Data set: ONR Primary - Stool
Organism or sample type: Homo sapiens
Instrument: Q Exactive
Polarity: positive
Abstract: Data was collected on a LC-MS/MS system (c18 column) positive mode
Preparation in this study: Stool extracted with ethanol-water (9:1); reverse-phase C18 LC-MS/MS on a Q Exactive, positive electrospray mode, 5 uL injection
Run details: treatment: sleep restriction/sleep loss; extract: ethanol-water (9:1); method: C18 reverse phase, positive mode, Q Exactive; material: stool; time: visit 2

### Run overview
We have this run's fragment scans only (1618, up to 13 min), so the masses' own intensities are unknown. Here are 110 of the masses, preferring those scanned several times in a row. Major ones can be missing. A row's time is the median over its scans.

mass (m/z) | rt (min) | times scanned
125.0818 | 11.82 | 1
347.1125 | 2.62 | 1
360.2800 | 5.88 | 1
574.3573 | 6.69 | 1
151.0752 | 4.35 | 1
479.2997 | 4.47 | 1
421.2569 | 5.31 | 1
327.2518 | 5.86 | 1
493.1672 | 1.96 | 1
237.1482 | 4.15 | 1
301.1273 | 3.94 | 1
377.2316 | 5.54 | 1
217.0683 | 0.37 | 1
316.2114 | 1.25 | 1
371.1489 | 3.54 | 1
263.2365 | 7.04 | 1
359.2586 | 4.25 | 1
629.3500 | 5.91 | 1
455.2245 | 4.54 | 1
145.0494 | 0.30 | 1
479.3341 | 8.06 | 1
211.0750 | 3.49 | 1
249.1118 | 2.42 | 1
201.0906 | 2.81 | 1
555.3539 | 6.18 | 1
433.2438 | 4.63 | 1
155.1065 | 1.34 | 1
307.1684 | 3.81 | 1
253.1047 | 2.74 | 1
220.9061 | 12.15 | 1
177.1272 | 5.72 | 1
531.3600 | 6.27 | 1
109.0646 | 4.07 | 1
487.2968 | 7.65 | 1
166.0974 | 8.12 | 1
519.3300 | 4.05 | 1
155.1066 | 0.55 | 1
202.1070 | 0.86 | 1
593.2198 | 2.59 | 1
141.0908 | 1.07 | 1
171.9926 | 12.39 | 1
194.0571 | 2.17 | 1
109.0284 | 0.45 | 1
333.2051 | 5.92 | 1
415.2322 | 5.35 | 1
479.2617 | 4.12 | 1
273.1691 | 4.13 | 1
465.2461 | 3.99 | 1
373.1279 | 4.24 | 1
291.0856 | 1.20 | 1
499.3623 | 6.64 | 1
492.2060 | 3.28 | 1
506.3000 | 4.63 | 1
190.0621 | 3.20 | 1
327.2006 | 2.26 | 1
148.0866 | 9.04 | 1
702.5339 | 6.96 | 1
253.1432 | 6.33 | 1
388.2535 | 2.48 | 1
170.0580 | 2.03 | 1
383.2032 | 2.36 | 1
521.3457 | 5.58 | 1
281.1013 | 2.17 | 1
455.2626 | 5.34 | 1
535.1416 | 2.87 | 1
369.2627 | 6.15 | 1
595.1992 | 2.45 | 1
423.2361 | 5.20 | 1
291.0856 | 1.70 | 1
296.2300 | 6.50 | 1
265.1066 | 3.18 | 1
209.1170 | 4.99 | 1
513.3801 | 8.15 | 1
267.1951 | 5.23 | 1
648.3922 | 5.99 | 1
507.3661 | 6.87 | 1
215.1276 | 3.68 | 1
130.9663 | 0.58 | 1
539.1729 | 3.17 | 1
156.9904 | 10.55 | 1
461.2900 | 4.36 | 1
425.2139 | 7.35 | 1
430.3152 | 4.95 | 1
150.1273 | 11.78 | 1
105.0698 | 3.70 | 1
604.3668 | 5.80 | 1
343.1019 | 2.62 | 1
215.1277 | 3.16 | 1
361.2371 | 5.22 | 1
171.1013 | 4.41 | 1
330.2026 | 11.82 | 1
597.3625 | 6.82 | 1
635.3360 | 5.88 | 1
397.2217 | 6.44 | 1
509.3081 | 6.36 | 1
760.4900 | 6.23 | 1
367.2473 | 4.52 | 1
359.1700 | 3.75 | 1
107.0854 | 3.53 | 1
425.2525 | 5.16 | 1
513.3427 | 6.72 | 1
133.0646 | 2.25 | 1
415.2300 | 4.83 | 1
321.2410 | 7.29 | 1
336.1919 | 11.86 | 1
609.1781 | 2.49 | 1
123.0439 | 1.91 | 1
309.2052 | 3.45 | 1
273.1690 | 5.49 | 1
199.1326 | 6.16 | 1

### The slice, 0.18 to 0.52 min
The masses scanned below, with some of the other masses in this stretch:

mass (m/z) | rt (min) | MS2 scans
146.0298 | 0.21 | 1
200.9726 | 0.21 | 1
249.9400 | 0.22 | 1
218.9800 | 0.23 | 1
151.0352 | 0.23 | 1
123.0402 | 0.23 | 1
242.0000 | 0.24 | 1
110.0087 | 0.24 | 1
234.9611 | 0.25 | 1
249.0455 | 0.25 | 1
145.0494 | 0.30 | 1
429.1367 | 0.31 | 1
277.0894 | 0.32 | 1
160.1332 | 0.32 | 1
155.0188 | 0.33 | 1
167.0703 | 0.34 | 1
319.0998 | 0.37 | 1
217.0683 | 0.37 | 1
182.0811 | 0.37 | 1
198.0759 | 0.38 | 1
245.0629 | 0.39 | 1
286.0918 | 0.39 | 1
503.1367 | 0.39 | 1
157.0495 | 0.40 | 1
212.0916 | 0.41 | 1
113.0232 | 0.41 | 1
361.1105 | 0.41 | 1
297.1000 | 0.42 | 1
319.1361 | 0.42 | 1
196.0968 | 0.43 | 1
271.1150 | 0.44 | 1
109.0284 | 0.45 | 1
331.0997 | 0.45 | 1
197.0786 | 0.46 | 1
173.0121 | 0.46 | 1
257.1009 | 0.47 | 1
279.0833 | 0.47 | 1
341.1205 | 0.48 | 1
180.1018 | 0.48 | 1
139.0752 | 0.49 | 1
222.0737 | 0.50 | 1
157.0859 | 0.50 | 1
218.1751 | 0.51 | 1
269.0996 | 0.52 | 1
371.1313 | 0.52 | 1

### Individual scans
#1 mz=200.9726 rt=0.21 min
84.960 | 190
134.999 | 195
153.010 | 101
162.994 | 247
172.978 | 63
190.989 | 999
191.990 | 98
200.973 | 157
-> Probably not a sample metabolite as such: calcium adduct ion, CaC8H3NO3+. Confidence 0.93.

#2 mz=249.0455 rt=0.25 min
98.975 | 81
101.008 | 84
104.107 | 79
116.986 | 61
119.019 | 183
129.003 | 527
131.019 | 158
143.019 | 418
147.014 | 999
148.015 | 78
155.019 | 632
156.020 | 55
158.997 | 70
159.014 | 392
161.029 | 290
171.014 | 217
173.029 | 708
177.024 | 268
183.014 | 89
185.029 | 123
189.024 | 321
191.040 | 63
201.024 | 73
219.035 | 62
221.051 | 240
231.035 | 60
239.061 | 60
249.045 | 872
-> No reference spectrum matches. Formula: undetermined. Precursor loses CO to 221.051, C2H4O2 to 189.024, CH2O2 + H2O to 185.029.

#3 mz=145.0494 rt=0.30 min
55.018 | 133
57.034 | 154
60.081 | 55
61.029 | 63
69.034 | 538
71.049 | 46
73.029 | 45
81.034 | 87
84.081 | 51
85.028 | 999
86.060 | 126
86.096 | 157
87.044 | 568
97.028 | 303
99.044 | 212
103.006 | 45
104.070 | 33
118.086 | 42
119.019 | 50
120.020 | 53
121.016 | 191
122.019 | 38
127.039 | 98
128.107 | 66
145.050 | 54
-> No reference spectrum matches. Formula: undetermined. Precursor loses CH2O2 to 99.044, C2H4O2 to 85.028. Fragments with one fitting formula: 99.044 C5H7O2+, 97.028 C5H5O2+, 87.044 C4H7O2+, 85.028 C4H5O2+, 69.034 C4H5O+.

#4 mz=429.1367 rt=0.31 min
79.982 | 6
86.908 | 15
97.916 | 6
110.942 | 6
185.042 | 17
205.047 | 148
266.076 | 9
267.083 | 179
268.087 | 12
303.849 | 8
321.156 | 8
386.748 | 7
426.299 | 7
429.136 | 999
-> Assigned ions: 267.083 C11H16NaO6+, 205.047 C9H10NaO4+, 185.042 C6H10NaO5+. Tentatively COc1cc(C(O)C(O)CO)cc(OC)c1OC1OC(CO)C(O)C(O)C1O or a related isomer (C17H26O11, [M+Na]+). Confidence 0.68.

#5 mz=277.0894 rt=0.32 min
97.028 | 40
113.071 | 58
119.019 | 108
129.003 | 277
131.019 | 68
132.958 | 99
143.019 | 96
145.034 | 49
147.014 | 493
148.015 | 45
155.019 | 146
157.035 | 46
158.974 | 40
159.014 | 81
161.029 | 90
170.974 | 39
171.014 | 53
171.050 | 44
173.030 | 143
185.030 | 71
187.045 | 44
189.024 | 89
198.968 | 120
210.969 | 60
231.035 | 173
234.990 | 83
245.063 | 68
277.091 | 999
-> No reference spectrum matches. Formula: undetermined. Precursor loses CH4O to 245.063. Fragments with one fitting formula: 113.071 C5H9N2O+, 97.028 C5H5O2+.

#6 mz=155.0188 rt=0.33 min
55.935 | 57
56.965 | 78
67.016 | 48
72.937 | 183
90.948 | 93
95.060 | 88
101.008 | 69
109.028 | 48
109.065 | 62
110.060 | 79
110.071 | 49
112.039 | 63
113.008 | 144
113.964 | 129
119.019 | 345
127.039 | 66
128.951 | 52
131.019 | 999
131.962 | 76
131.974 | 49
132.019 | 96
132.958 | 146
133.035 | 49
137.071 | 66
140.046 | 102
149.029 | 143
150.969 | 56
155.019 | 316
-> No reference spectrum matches. Formula: undetermined. Precursor loses C2H2O to 113.008.

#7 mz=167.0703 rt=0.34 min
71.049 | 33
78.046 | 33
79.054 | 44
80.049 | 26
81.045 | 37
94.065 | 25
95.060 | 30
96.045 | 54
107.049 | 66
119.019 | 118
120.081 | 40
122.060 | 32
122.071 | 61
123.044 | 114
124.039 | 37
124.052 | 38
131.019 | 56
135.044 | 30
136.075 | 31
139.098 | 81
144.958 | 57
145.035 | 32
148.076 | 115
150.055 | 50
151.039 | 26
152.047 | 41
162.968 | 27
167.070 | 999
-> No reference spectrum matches. Formula: undetermined. Precursor loses CH4O to 135.044, C2H4O2 to 107.049. Fragments with one fitting formula: 123.044 C7H7O2+, 122.071 C6H8N3+, 107.049 C7H7O+, 96.045 C5H6NO+, 79.054 C6H7+.

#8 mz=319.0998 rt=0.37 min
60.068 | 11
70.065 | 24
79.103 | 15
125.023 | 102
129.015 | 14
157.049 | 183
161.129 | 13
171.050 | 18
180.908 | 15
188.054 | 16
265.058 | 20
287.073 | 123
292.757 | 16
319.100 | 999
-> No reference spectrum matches. Formula: undetermined. Precursor loses CH4O to 287.073. Fragments with one fitting formula: 157.049 C7H9O4+, 125.023 C6H5O3+, 70.065 C4H8N+.

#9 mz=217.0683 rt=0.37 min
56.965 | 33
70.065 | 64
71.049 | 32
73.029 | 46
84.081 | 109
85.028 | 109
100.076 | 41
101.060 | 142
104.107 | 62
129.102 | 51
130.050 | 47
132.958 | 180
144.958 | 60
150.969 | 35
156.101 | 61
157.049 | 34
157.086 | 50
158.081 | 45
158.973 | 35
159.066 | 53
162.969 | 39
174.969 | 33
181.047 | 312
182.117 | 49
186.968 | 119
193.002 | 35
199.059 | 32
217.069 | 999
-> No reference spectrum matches. Formula: undetermined. Precursor loses 2 H2O to 181.047. Fragments with one fitting formula: 101.060 C5H9O2+, 73.029 C3H5O2+, 71.049 C4H7O+, 70.065 C4H8N+.

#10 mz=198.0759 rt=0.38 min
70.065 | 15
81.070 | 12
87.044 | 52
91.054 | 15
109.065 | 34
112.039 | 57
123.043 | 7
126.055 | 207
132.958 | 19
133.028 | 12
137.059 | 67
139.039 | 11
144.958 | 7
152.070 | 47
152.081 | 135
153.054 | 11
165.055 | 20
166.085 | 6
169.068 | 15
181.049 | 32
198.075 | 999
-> C9H12NO4+; most likely C9H11NO4 as [M+H]+. No structure assigned. Confidence 0.82.
Possible structures for C9H11NO4 [M+H]+ (probability): 4-(3-hydroxy-2-oxo-1-pyridinyl)butanoic acid, O=C(O)CCCn1cccc(O)c1=O 5% | Endostemonine B, CC(CC(=O)O)OC(=O)c1ccc[nH]1 5% | none of these 90%

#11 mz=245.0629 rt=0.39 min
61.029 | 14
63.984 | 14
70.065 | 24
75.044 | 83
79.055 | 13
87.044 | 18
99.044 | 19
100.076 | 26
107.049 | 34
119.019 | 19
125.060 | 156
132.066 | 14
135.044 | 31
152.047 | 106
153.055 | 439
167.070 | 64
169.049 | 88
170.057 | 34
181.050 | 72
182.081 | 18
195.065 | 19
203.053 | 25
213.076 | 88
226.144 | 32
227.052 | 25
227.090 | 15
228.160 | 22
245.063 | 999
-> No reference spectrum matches. Tentative formulas, best first: C8H14NaO7+, score 0.55. Top candidate: [M+Na]+ of C8H14O7. Fragments with one fitting formula: 107.049 C7H7O+, 75.044 C3H7O2+.

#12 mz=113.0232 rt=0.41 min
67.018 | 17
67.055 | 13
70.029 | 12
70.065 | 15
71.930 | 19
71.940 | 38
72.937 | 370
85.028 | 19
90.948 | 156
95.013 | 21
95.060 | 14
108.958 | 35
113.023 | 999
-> Fragments: 95.013 C5H3O2+, 85.028 C4H5O2+, 67.018 C4H3O+. Ion formula probably C5H5O3+.

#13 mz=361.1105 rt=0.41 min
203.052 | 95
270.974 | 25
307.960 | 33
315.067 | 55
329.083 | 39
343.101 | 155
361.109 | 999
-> Peaks explained: 329.083 C12H18NaO9+, 203.052 C6H12NaO6+. C13H22NaO10+; most likely C13H22O10 as [M+Na]+. No structure assigned.

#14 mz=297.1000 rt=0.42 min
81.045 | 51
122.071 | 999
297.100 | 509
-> Peaks explained: 122.071 C6H8N3+, 81.045 C4H5N2+. Ion formula probably C12H17N4O3S+. Confidence 0.78.

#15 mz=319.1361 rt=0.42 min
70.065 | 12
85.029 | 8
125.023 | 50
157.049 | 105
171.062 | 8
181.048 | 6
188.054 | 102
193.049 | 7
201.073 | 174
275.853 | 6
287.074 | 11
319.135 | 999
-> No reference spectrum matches. Formula: undetermined. Fragments with one fitting formula: 125.023 C6H5O3+, 70.065 C4H8N+.

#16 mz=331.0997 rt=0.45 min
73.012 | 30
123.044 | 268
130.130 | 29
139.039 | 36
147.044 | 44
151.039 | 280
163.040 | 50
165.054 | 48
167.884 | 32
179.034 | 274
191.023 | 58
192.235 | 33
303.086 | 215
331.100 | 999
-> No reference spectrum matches. Tentative formulas, best first: C12H20NaO9+, score 0.59; C18H19O4S+, score 0.15. Top candidate: [M+Na]+ of C12H20O9. Under C12H20NaO9+: assigned product ions: 179.034 C9H7O4+, 151.039 C8H7O3+.

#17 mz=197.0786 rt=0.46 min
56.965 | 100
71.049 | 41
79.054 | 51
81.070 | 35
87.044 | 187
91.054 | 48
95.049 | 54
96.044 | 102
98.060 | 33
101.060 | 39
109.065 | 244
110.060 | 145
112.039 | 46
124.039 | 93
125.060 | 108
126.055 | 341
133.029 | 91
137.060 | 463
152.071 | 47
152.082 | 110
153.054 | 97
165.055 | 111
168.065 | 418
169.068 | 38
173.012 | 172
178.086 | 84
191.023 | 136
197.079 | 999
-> Ion formula probably C8H14NaO4+. The call may need more than this one scan.

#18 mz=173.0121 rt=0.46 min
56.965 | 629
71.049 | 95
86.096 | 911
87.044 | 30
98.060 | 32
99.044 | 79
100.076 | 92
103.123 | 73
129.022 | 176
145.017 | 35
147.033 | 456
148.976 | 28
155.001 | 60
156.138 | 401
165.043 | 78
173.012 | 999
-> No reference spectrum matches. Formula: undetermined. Precursor loses CO2 to 129.022. Fragments with one fitting formula: 99.044 C5H7O2+.

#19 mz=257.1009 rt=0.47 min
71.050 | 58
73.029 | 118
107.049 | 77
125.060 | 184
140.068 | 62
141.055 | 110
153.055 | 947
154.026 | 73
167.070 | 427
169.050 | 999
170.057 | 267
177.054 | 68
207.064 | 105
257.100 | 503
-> Assigned ions: 169.050 C8H9O4+, 167.070 C9H11O3+, 153.055 C8H9O3+, 141.055 C7H9O3+, 125.060 C7H9O2+, 73.029 C3H5O2+. Ion formula probably C12H17O6+. Confidence 0.56.

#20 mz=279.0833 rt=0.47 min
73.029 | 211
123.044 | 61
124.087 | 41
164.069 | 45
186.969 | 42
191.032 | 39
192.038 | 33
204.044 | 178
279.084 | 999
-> Ion formula probably C12H16NaO6+. Another ion of the same compound would help confirm this.

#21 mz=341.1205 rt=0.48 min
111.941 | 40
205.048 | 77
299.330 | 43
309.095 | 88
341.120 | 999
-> Ion formula probably C14H22NaO8+.

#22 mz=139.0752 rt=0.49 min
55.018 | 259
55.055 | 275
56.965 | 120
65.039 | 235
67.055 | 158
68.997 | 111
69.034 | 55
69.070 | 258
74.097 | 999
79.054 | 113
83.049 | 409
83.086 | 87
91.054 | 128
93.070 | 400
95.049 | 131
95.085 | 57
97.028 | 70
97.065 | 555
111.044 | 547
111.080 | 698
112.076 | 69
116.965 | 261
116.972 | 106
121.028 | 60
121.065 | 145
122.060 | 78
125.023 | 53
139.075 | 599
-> Assigned ions: 111.080 C7H11O+, 111.044 C6H7O2+, 97.065 C6H9O+, 83.049 C5H7O+. Composition C8H11O2+; not identified further. Confidence 0.99.

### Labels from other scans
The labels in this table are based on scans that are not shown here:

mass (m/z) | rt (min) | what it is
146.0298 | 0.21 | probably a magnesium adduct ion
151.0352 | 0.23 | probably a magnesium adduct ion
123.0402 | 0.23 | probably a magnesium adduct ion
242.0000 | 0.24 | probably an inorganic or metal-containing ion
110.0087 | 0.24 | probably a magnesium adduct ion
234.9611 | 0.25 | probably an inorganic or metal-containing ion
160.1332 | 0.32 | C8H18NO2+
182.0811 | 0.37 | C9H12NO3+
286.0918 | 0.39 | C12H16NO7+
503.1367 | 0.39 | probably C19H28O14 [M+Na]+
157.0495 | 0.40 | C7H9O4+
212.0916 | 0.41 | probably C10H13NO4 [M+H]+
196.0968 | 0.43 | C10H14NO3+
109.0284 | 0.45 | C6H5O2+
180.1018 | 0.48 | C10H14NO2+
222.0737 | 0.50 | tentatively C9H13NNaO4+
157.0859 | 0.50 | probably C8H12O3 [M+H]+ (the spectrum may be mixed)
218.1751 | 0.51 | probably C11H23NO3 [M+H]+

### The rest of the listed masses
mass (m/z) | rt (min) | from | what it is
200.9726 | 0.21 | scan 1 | probably a calcium adduct ion
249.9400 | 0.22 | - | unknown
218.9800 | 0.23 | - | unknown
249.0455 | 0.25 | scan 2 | unknown
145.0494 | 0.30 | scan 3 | unknown
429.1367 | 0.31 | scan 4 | tentatively COc1cc(C(O)C(O)CO)cc(OC)c1OC1OC(CO)C(O)C(O)C1O or an isomer, C17H26O11 [M+Na]+
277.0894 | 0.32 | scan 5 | unknown
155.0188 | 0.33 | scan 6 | unknown
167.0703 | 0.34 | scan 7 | unknown
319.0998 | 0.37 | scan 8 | unknown
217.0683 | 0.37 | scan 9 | unknown
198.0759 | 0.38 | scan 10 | probably C9H11NO4 [M+H]+
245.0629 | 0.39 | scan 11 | unknown
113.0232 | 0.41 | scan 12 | tentatively C5H5O3+
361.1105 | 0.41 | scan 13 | probably C13H22O10 [M+Na]+
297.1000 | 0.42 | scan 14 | tentatively C12H17N4O3S+
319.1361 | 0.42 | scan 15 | unknown
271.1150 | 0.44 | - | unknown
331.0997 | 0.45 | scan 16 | unknown
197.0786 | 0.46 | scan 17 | tentatively C8H14NaO4+
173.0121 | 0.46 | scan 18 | unknown
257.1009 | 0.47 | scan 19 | tentatively C12H17O6+
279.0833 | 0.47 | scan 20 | tentatively C12H16NaO6+
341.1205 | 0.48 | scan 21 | tentatively C14H22NaO8+
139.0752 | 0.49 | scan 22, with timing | probably [M+H-H2O]+ of the molecule that gives 157.0859 (C8H12O3)
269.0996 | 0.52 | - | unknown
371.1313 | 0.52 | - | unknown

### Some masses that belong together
- At 0.50 min, 2 masses probably come from one molecule, C8H12O3: 157.0859 [M+H]+ and 139.0752 [M+H-H2O]+.